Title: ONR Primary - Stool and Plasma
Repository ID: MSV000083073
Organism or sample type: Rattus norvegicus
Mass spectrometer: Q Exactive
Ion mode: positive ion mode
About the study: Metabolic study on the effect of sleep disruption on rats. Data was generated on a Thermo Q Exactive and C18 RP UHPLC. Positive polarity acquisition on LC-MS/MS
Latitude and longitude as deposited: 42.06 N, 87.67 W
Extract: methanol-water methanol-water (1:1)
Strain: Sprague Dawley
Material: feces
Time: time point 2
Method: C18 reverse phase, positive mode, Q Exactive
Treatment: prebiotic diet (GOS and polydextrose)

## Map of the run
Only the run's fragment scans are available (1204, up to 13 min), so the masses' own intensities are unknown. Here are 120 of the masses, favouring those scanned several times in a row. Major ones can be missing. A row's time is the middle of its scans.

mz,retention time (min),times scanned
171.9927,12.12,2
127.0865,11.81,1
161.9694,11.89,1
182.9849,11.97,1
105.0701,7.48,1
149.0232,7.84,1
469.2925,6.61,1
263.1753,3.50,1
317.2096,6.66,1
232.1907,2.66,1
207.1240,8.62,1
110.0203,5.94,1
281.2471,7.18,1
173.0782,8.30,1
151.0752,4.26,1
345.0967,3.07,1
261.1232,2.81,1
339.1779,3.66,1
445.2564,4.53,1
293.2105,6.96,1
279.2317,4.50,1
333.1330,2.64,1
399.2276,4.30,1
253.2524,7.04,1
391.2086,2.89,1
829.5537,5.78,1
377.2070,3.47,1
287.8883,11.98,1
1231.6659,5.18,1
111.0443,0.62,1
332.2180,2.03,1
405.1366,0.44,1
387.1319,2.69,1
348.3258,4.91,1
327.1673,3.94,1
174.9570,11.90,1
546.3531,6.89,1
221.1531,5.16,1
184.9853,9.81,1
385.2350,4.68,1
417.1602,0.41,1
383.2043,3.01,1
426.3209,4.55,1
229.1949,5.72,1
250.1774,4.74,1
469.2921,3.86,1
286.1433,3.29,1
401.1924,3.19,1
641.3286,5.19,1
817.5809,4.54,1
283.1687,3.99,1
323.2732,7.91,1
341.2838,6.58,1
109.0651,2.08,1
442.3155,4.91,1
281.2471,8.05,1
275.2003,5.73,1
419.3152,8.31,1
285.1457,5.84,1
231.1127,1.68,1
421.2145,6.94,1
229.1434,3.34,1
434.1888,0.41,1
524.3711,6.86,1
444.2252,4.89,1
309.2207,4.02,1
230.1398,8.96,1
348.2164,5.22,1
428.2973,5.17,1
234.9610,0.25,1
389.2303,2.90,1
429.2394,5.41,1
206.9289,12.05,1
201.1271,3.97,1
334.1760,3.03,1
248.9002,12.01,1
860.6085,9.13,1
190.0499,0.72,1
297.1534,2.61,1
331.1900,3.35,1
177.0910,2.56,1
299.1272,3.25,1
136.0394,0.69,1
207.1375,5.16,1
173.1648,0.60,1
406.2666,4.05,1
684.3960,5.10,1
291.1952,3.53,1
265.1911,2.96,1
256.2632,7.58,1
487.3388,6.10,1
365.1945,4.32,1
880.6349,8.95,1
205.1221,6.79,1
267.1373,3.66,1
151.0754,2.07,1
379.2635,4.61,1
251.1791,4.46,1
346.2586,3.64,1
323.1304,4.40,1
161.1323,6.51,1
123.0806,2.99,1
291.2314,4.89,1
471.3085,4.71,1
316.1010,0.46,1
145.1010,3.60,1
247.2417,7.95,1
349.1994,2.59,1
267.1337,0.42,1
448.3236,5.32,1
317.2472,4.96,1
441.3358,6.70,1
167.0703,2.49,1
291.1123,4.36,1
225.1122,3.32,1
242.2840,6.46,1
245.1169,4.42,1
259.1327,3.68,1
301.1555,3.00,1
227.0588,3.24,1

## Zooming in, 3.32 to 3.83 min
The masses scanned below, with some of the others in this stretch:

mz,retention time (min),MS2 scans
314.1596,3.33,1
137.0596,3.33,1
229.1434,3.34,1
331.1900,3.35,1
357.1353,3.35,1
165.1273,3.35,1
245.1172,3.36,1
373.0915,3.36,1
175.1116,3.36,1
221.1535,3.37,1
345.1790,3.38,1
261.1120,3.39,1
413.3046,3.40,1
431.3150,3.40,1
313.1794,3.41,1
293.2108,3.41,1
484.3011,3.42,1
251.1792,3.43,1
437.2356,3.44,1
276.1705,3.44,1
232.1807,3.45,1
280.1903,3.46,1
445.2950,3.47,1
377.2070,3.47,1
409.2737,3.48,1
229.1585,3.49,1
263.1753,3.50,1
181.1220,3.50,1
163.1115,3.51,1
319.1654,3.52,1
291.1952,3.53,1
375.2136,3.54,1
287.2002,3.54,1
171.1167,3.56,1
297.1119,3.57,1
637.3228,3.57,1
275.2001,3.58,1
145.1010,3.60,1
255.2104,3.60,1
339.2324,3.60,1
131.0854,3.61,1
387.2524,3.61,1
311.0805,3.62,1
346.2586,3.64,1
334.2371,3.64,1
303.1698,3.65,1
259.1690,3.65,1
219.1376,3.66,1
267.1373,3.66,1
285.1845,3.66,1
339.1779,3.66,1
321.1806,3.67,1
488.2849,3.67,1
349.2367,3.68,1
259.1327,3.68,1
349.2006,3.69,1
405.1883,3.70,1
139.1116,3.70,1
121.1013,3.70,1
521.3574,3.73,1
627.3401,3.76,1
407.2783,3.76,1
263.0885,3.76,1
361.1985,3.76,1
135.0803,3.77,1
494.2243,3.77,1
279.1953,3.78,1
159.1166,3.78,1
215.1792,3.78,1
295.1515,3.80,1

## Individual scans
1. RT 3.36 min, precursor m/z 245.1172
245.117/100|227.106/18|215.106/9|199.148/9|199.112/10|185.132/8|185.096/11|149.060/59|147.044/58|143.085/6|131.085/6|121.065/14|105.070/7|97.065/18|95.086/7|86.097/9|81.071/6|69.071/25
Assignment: Neutral losses: CH2O to 215.106, CH2O2 to 199.112, C2H4O2 to 185.096. Small ions: 143.085 C11H11+, 131.085 C10H11+, 121.065 C8H9O+, 105.070 C8H9+, 97.065 C6H9O+, 95.086 C7H11+, 86.097 C5H12N+, 81.071 C6H9+. Commonly read as 86.097 (leucine or isoleucine immonium), though other structures fit.

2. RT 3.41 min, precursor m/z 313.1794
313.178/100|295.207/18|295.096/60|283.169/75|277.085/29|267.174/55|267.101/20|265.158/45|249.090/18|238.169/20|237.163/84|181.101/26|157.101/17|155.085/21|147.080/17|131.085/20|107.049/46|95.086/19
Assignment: Neutral losses: CH2O to 283.169, CH2O2 to 267.174. Small ions: 157.101 C12H13+, 155.085 C12H11+, 131.085 C10H11+, 107.049 C7H7O+, 95.086 C7H11+.

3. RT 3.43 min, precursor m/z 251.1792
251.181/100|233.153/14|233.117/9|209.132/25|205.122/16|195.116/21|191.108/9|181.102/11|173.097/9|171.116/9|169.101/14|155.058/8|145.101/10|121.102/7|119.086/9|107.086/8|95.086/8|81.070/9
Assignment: Tentative composition C19H23+. Confidence 0.65.
Peaks: 251.181 precursor; 195.116 C15H15+ loss of C4H8; 181.102 C14H13+ loss of C5H10; 171.116 C13H15+ loss of C6H8; 169.101 C13H13+ loss of C6H10; 145.101 C11H13+; 121.102 C9H13+; 119.086 C9H11+; 107.086 C8H11+; 95.086 C7H11+; 81.070 C6H9+

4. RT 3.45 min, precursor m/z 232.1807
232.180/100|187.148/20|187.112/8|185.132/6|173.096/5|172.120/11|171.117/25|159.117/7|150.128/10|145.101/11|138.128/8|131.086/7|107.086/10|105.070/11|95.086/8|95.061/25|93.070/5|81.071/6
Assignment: Tentative composition C14H22N3+. A better scan would help confirm this. Confidence 0.86.
Peaks: 232.180 precursor; 171.117 C13H15+ loss of CH7N3; 159.117 C12H15+ loss of C2H7N3; 150.128 C10H16N+ loss of C4H6N2; 145.101 C11H13+ loss of C3H9N3; 138.128 C9H16N+ loss of C5H6N2; 131.086 C10H11+; 107.086 C8H11+; 105.070 C8H9+; 95.086 C7H11+; 95.061 C5H7N2+; 93.070 C7H9+; 81.071 C6H9+

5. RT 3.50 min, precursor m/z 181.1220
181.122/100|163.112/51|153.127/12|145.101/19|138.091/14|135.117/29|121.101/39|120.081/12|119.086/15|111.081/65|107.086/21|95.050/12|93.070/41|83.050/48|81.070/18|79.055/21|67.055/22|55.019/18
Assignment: Formula candidates: C11H17O2+ 0.95. If C11H17O2+: assigned product ions: 163.112 C11H15O+, 153.127 C10H17O+, 145.101 C11H13+, 135.117 C10H15+, 121.101 C9H13+, 119.086 C9H11+, 111.081 C7H11O+, 107.086 C8H11+, 95.050 C6H7O+, 93.070 C7H9+, 83.050 C5H7O+, 81.070 C6H9+, 79.055 C6H7+, 67.055 C5H7+, 55.019 C3H3O+. Neutral losses: H2O to 163.112, 2 H2O to 145.101, CH2O2 to 135.117, C2H4O2 to 121.101.

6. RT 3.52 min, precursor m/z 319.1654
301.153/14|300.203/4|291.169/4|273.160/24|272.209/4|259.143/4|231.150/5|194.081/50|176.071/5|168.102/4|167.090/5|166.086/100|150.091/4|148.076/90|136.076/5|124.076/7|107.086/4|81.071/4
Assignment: Ion C17H23N2O4+, likely [M+H]+ of C17H22N2O4; structure open. Confidence 0.92.
Peaks: 273.160 C16H21N2O2+ loss of CH2O2; 231.150 C14H19N2O+ loss of C3H4O3; 194.081 C10H12NO3+; 176.071 C10H10NO2+; 166.086 C9H12NO2+; 148.076 C9H10NO+; 136.076 C8H10NO+; 124.076 C7H10NO+

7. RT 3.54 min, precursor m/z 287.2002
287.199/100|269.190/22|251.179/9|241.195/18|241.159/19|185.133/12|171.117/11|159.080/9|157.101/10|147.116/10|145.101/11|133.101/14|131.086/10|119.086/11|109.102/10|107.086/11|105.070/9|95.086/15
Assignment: The ion is C19H27O2+. Confidence 1.00.
Peaks: 287.199 precursor; 269.190 C19H25O+ loss of H2O; 251.179 C19H23+ loss of 2 H2O; 241.195 C18H25+ loss of CH2O2; 241.159 C17H21O+ loss of C2H6O; 185.133 C14H17+; 171.117 C13H15+; 159.080 C11H11O+; 157.101 C12H13+; 147.116 C11H15+; 145.101 C11H13+; 133.101 C10H13+; 131.086 C10H11+; 119.086 C9H11+; 109.102 C8H13+; 107.086 C8H11+; 105.070 C8H9+; 95.086 C7H11+

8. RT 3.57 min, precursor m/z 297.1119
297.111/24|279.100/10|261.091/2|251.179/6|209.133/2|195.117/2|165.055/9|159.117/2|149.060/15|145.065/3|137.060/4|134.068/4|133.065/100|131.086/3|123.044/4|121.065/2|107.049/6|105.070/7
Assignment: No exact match. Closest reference: Enterolactone, O=C1OCC(Cc2cccc(O)c2)C1Cc1cccc(O)c1 ([M+H-H2O]+ 281.1172), shifted by +15.9949 (+O). (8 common, 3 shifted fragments) That gives C18H17O4+. The scaffold is a hypothesis.
Peaks: 297.111 precursor; 261.091 C18H13O2+ loss of 2 H2O; 165.055 C9H9O3+; 149.060 C9H9O2+; 133.065 C9H9O+; 123.044 C7H7O2+; 121.065 C8H9O+; 107.049 C7H7O+; 105.070 C8H9+

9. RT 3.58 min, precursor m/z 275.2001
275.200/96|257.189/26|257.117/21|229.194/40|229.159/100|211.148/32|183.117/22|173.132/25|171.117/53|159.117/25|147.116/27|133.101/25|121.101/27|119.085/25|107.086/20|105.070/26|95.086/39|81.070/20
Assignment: The ion is C18H27O2+. Confidence 1.00.
Peaks: 275.200 precursor; 229.159 C16H21O+ loss of C2H6O; 211.148 C16H19+; 173.132 C13H17+; 171.117 C13H15+; 159.117 C12H15+; 147.116 C11H15+; 133.101 C10H13+; 121.101 C9H13+; 119.085 C9H11+; 107.086 C8H11+; 105.070 C8H9+; 95.086 C7H11+; 81.070 C6H9+

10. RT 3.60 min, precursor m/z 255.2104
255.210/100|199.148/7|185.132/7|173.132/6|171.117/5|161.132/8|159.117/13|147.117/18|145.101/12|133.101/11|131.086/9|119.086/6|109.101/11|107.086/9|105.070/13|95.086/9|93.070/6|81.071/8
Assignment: The ion is C19H27+. Confidence 0.96.
Chance of each structure: Androsterone, CC12CCC3C(CCC4CC(O)CCC43C)C1CCC2=O as [M+H-2H2O]+ (0.17); CC12CCCC1C1=CC=C3C=CCCC3(C)C1CC2 as [M+H]+ (0.16); other (0.67)
Peaks: 255.210 precursor; 199.148 C15H19+ loss of C4H8; 185.132 C14H17+ loss of C5H10; 173.132 C13H17+ loss of C6H10; 171.117 C13H15+ loss of C6H12; 161.132 C12H17+ loss of C7H10; 159.117 C12H15+ loss of C7H12; 147.117 C11H15+; 145.101 C11H13+; 133.101 C10H13+; 131.086 C10H11+; 119.086 C9H11+; 109.101 C8H13+; 107.086 C8H11+; 105.070 C8H9+; 95.086 C7H11+; 93.070 C7H9+; 81.071 C6H9+

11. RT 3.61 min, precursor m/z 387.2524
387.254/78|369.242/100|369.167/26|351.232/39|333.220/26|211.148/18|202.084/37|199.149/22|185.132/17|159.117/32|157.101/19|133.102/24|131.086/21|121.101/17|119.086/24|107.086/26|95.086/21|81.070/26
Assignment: The ion is C24H35O4+. Confidence 0.98. Class: Steroids and steroid derivatives.
Chance of each structure: Bufalin, CC12CCC(O)CC1CCC1C2CCC2(C)C(c3ccc(=O)oc3)CCC12O as [M+H]+ (0.09); CC(CCC(=O)O)C1CCC2C3C(=O)C(O)C4CC(=O)CCC4(C)C3CCC12C as [M+H-H2O]+ (0.06); 3,12-Dioxo-5beta-chol-14-en-24-oic Acid, CC(CCC(=O)O)C1CC=C2C3CCC4CC(=O)CCC4(C)C3CC(=O)C21C as [M+H]+ (0.06); 2beta,3beta-Dihydroxy-6-oxo-5alpha-chol-7-en-24-oic acid, CC(CCC(=O)O)C1CCC2C3=CC(=O)C4CC(O)C(O)CC4(C)C3CCC21C as [M+H-H2O]+ (0.04); CC(C=CC(=O)O)C1CCC2C3CC(=O)C4CC(=O)CCC4(C)C3CCC12C as [M+H]+ (in silico) (0.03); other (0.72)
Peaks: 387.254 precursor; 369.242 C24H33O3+ loss of H2O; 351.232 C24H31O2+ loss of 2 H2O; 211.148 C16H19+; 199.149 C15H19+; 185.132 C14H17+; 159.117 C12H15+; 157.101 C12H13+; 133.102 C10H13+; 131.086 C10H11+; 121.101 C9H13+; 119.086 C9H11+; 107.086 C8H11+; 95.086 C7H11+; 81.070 C6H9+

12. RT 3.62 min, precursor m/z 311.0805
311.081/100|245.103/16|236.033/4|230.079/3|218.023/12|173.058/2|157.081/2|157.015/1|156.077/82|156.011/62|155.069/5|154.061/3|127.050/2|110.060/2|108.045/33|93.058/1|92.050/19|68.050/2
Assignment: Neutral formula C12H14N4O4S ([M+H]+); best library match Sulfadimethoxine, SMILES COc1cc(NS(=O)(=O)c2ccc(N)cc2)nc(OC)n1. A positional isomer or stereoisomer could give the same spectrum.
Peaks: 311.081 precursor; 245.103 C12H13N4O2+ loss of H2O2S; 218.023 C6H8N3O4S+ from *S(=O)(=O)Nc1cc(OC)nc(OC)n1; 156.077 C6H10N3O2+ from *Nc1cc(OC)nc(OC)n1; 156.011 C6H6NO2S+ from *S(=O)(=O)c1ccc(N)cc1; 154.061 C6H8N3O2+ from *Nc1cc(OC)nc(OC)n1; 127.050 C5H7N2O2+; 110.060 C6H8NO+; 108.045 C6H6NO+; 92.050 C6H6N+ from *c1ccc(N)cc1

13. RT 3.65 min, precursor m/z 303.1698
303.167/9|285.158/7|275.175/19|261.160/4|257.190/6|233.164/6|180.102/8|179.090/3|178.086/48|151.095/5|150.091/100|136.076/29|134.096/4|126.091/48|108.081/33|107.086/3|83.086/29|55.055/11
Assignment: The ion is C17H23N2O3+. Confidence 0.99.
Peaks: 303.167 precursor; 275.175 C16H23N2O2+ loss of CO; 261.160 C15H21N2O2+ loss of C2H2O; 233.164 C14H21N2O+ loss of C3H2O2; 180.102 C10H14NO2+; 178.086 C10H12NO2+; 150.091 C9H12NO+; 136.076 C8H10NO+; 126.091 C7H12NO+; 108.081 C7H10N+; 83.086 C6H11+; 55.055 C4H7+

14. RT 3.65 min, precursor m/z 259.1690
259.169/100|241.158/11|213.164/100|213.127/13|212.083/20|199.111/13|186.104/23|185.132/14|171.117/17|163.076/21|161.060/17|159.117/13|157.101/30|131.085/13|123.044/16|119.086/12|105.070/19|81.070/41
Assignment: The ion is C17H23O2+. Confidence 1.00.
Peaks: 259.169 precursor; 241.158 C17H21O+ loss of H2O; 213.164 C16H21+ loss of CH2O2; 213.127 C15H17O+ loss of C2H6O; 199.111 C14H15O+ loss of C3H8O; 186.104 C13H14O+•; 185.132 C14H17+ loss of C3H6O2; 171.117 C13H15+ loss of C4H8O2; 163.076 C10H11O2+ loss of C7H12; 161.060 C10H9O2+ loss of C7H14; 159.117 C12H15+; 157.101 C12H13+; 131.085 C10H11+; 123.044 C7H7O2+; 119.086 C9H11+; 105.070 C8H9+; 81.070 C6H9+

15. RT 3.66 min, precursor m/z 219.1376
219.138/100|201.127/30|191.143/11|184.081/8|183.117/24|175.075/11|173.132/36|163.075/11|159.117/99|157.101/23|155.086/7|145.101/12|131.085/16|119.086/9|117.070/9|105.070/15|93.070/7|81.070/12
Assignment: The ion is C14H19O2+. Confidence 1.00.
Peaks: 219.138 precursor; 201.127 C14H17O+ loss of H2O; 191.143 C13H19O+ loss of CO; 183.117 C14H15+ loss of 2 H2O; 175.075 C11H11O2+ loss of C3H8; 173.132 C13H17+ loss of CH2O2; 163.075 C10H11O2+ loss of C4H8; 159.117 C12H15+ loss of C2H4O2; 157.101 C12H13+ loss of C2H6O2; 155.086 C12H11+; 145.101 C11H13+ loss of C3H6O2; 131.085 C10H11+ loss of C4H8O2; 119.086 C9H11+; 117.070 C9H9+; 105.070 C8H9+; 93.070 C7H9+; 81.070 C6H9+

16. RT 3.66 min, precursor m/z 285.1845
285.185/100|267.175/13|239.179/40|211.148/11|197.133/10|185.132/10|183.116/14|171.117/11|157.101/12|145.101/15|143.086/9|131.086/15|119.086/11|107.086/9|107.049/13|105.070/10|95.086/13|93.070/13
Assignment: The ion is C19H25O2+. Confidence 1.00.
Peaks: 285.185 precursor; 267.175 C19H23O+ loss of H2O; 239.179 C18H23+ loss of CH2O2; 211.148 C16H19+ loss of C3H6O2; 197.133 C15H17+ loss of C4H8O2; 185.132 C14H17+; 183.116 C14H15+; 171.117 C13H15+; 157.101 C12H13+; 145.101 C11H13+; 143.086 C11H11+; 131.086 C10H11+; 119.086 C9H11+; 107.086 C8H11+; 107.049 C7H7O+; 105.070 C8H9+; 95.086 C7H11+; 93.070 C7H9+

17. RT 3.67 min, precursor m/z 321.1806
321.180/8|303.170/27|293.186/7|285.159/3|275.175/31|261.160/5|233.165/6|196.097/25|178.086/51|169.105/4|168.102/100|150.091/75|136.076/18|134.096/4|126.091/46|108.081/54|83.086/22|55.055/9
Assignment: Ion C17H25N2O4+, likely [M+H]+ of C17H24N2O4; structure open. Confidence 0.92.
Peaks: 321.180 precursor; 303.170 C17H23N2O3+ loss of H2O; 293.186 C16H25N2O3+ loss of CO; 275.175 C16H23N2O2+ loss of CH2O2; 261.160 C15H21N2O2+ loss of C2H4O2; 233.165 C14H21N2O+ loss of C3H4O3; 196.097 C10H14NO3+; 178.086 C10H12NO2+; 168.102 C9H14NO2+; 150.091 C9H12NO+; 136.076 C8H10NO+; 126.091 C7H12NO+; 108.081 C7H10N+; 83.086 C6H11+; 55.055 C4H7+

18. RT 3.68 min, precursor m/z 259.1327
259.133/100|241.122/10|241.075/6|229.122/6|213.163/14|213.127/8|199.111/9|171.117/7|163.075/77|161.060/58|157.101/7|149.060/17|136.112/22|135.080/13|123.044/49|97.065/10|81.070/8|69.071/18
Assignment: The ion is C16H19O3+. Confidence 1.00.
Peaks: 259.133 precursor; 241.122 C16H17O2+ loss of H2O; 229.122 C15H17O2+ loss of CH2O; 213.127 C15H17O+ loss of CH2O2; 199.111 C14H15O+ loss of C2H4O2; 171.117 C13H15+ loss of C3H4O3; 163.075 C10H11O2+ loss of C6H8O; 161.060 C10H9O2+ loss of C6H10O; 157.101 C12H13+; 149.060 C9H9O2+; 135.080 C9H11O+; 123.044 C7H7O2+; 97.065 C6H9O+; 81.070 C6H9+; 69.071 C5H9+

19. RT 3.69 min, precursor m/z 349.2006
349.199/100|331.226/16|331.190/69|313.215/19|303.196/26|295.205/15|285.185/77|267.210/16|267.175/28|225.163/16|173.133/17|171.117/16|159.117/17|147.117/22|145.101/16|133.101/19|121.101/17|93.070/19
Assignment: The ion is C20H29O5+. Confidence 1.00.
Peaks: 349.199 precursor; 331.190 C20H27O4+ loss of H2O; 303.196 C19H27O3+ loss of CH2O2; 285.185 C19H25O2+ loss of CH2O2 + H2O; 267.175 C19H23O+; 173.133 C13H17+; 171.117 C13H15+; 159.117 C12H15+; 147.117 C11H15+; 145.101 C11H13+; 133.101 C10H13+; 121.101 C9H13+; 93.070 C7H9+

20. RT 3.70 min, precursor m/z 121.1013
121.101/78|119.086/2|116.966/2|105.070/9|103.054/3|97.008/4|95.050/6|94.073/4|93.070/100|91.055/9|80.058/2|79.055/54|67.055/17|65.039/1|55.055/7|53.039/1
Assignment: The ion is C9H13+. Confidence 1.00.
Peaks: 121.101 precursor; 105.070 C8H9+ loss of CH4; 93.070 C7H9+ loss of C2H4; 91.055 C7H7+ loss of C2H6; 79.055 C6H7+ loss of C3H6; 67.055 C5H7+ loss of C4H6; 55.055 C4H7+ loss of C5H6

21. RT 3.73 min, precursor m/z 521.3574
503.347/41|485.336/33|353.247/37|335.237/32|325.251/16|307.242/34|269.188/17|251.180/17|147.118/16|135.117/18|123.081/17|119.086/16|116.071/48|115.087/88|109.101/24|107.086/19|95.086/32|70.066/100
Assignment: Neutral losses: H2O to 503.347, 2 H2O to 485.336. Small ions: 147.118 C11H15+, 135.117 C10H15+, 123.081 C8H11O+, 119.086 C9H11+, 116.071 C5H10NO2+, 115.087 C5H11N2O+, 109.101 C8H13+, 107.086 C8H11+, 95.086 C7H11+.

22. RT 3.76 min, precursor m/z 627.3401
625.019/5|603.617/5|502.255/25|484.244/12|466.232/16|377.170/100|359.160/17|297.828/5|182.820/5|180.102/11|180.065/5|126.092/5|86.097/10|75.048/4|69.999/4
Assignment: Tentative composition C33H47N4O8+. Confidence 0.63.
Peaks: 502.255 C26H36N3O7+; 484.244 C26H34N3O6+; 466.232 C23H34N2O8+•; 377.170 C19H25N2O6+; 359.160 C19H23N2O5+; 180.102 C10H14NO2+; 126.092 C7H12NO+; 86.097 C5H12N+

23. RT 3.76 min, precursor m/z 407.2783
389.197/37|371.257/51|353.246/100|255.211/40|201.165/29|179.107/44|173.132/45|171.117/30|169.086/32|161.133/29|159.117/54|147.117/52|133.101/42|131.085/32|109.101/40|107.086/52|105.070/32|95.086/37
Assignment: Ion C24H39O5+, likely [M+H]+ of C24H38O5; structure open. Confidence 0.82.
Peaks: 255.211 C19H27+; 201.165 C15H21+; 179.107 C11H15O2+; 173.132 C13H17+; 171.117 C13H15+; 169.086 C9H13O3+; 161.133 C12H17+; 159.117 C12H15+; 147.117 C11H15+; 133.101 C10H13+; 131.085 C10H11+; 109.101 C8H13+; 107.086 C8H11+; 105.070 C8H9+; 95.086 C7H11+

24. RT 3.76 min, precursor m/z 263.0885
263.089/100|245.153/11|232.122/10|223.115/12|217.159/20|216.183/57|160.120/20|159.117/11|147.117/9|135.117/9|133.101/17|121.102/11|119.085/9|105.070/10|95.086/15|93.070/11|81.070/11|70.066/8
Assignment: Small ions: 135.117 C10H15+, 133.101 C10H13+, 121.102 C9H13+, 119.085 C9H11+, 105.070 C8H9+, 95.086 C7H11+, 93.070 C7H9+, 81.070 C6H9+.

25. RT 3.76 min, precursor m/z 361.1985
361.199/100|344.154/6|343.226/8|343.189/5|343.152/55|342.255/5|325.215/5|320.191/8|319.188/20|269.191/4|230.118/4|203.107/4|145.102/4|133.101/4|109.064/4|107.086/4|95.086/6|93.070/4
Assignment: Tentative composition C19H30NaO5+. Another ion of the same compound would help confirm this.

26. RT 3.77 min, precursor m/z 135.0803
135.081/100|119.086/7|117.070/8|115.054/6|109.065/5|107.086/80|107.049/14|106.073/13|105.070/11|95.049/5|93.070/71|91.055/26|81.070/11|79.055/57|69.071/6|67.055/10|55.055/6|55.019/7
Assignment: The ion is C9H11O+. Confidence 1.00.
Peaks: 135.081 precursor; 117.070 C9H9+ loss of H2O; 109.065 C7H9O+ loss of C2H2; 107.086 C8H11+ loss of CO; 107.049 C7H7O+ loss of C2H4; 105.070 C8H9+ loss of CH2O; 95.049 C6H7O+ loss of C3H4; 93.070 C7H9+ loss of C2H2O; 91.055 C7H7+ loss of C2H4O; 81.070 C6H9+ loss of C3H2O; 79.055 C6H7+ loss of C3H4O; 69.071 C5H9+ loss of C4H2O; 67.055 C5H7+ loss of C4H4O; 55.055 C4H7+ loss of C5H4O; 55.019 C3H3O+ loss of C6H8

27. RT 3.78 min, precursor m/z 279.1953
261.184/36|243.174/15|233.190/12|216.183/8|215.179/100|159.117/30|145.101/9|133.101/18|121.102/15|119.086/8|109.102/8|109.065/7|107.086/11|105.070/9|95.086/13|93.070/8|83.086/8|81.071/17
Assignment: Ion C17H27O3+, likely [M+H]+ of C17H26O3; structure open. Confidence 0.75.
Peaks: 243.174 C17H23O+ loss of 2 H2O; 233.190 C16H25O+ loss of CH2O2; 215.179 C16H23+ loss of CH2O2 + H2O; 159.117 C12H15+; 145.101 C11H13+; 133.101 C10H13+; 121.102 C9H13+; 119.086 C9H11+; 109.102 C8H13+; 109.065 C7H9O+; 107.086 C8H11+; 105.070 C8H9+; 95.086 C7H11+; 93.070 C7H9+; 83.086 C6H11+; 81.071 C6H9+

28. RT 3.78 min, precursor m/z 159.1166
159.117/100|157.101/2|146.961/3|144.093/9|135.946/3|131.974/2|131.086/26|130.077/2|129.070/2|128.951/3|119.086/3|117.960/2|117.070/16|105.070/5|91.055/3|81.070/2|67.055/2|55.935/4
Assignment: The ion is C12H15+. Confidence 1.00.
Chance of each structure for C12H16O [M+H-H2O]+: 4,6-dimethyl-1,2,3,4-tetrahydronaphthalen-1-ol, Cc1ccc2c(c1)C(C)CCC2O (0.09); 1,6-dimethyl-3,4-dihydro-2H-naphthalen-1-ol, Cc1ccc2c(c1)CCCC2(C)O (0.09); 4,5-dimethyl-1,2,3,4-tetrahydronaphthalen-1-ol, Cc1cccc2c1C(C)CCC2O (0.05); 2,2,5-trimethyl-1,3-dihydroinden-1-ol, Cc1ccc2c(c1)CC(C)(C)C2O (0.03); other (0.74)
Peaks: 159.117 precursor; 144.093 C11H12+•; 131.086 C10H11+ loss of C2H4; 129.070 C10H9+ loss of C2H6; 119.086 C9H11+ loss of C3H4; 117.070 C9H9+ loss of C3H6; 105.070 C8H9+ loss of C4H6; 91.055 C7H7+ loss of C5H8; 81.070 C6H9+ loss of C6H6; 67.055 C5H7+ loss of C7H8

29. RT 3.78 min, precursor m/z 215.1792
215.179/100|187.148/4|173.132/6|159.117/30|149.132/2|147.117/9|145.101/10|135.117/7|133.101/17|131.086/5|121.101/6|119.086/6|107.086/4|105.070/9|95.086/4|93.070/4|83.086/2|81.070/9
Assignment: The ion is C16H23+. Confidence 1.00.
Peaks: 215.179 precursor; 187.148 C14H19+ loss of C2H4; 173.132 C13H17+ loss of C3H6; 159.117 C12H15+ loss of C4H8; 149.132 C11H17+ loss of C5H6; 147.117 C11H15+ loss of C5H8; 145.101 C11H13+ loss of C5H10; 135.117 C10H15+ loss of C6H8; 133.101 C10H13+ loss of C6H10; 131.086 C10H11+ loss of C6H12; 121.101 C9H13+ loss of C7H10; 119.086 C9H11+ loss of C7H12; 107.086 C8H11+; 105.070 C8H9+; 95.086 C7H11+; 93.070 C7H9+; 83.086 C6H11+; 81.070 C6H9+

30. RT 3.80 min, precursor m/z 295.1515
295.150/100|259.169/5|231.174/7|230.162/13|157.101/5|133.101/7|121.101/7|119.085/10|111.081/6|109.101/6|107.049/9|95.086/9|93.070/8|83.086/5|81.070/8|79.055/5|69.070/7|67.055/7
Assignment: Small ions: 133.101 C10H13+, 121.101 C9H13+, 119.085 C9H11+, 111.081 C7H11O+, 109.101 C8H13+, 95.086 C7H11+, 93.070 C7H9+, 83.086 C6H11+, 81.070 C6H9+, 79.055 C6H7+, 69.070 C5H9+, 67.055 C5H7+.

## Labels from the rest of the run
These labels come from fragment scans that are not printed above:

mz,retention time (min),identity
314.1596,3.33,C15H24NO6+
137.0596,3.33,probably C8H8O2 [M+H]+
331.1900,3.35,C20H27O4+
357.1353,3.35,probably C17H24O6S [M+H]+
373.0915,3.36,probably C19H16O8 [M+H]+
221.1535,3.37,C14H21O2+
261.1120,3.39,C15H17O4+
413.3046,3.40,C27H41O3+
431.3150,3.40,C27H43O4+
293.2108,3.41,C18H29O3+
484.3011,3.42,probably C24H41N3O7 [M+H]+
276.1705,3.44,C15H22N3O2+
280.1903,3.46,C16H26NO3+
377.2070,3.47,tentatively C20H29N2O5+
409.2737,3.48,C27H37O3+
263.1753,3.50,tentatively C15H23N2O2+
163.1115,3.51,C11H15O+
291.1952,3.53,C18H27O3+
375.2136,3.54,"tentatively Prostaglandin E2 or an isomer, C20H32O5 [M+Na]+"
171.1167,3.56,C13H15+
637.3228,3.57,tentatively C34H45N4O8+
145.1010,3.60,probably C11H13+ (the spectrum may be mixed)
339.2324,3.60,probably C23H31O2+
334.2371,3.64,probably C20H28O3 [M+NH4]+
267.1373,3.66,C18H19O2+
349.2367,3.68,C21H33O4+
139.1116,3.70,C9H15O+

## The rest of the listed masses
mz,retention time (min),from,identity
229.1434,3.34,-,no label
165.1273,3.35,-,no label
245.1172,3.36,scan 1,no label
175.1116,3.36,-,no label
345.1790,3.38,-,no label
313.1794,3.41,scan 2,no label
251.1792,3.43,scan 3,tentatively C19H23+
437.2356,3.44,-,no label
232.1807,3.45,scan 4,tentatively C14H22N3+
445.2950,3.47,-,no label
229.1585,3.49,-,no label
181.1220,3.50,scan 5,no label
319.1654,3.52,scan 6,probably C17H22N2O4 [M+H]+
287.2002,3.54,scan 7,C19H27O2+
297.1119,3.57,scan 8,C18H17O4+
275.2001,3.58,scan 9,C18H27O2+
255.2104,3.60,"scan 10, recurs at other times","C19H27+ (perhaps background, or a peak's tail)"
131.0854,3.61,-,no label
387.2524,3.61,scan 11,C24H35O4+
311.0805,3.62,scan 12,"putatively Sulfadimethoxine, C12H14N4O4S [M+H]+, often an added standard"
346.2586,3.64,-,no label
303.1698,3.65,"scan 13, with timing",probably [M+H-H2O]+ of the molecule that gives 321.1806 (C17H24N2O4)
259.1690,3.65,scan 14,C17H23O2+
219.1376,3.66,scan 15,C14H19O2+
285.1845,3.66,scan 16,C19H25O2+
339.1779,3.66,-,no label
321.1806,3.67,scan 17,probably C17H24N2O4 [M+H]+
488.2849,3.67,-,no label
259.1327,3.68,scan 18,C16H19O3+
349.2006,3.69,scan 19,C20H29O5+
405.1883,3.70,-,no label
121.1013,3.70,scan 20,C9H13+
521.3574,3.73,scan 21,no label
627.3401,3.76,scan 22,tentatively C33H47N4O8+
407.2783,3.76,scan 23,probably C24H38O5 [M+H]+
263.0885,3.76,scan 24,no label
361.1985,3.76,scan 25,tentatively C19H30NaO5+
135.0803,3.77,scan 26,C9H11O+
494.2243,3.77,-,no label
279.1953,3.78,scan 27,probably C17H26O3 [M+H]+
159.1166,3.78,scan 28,C12H15+
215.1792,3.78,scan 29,C16H23+
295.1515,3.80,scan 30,no label

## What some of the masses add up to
- At 3.67 min, 2 masses probably come from one molecule, C17H24N2O4: 321.1806 [M+H]+ and 303.1698 [M+H-H2O]+.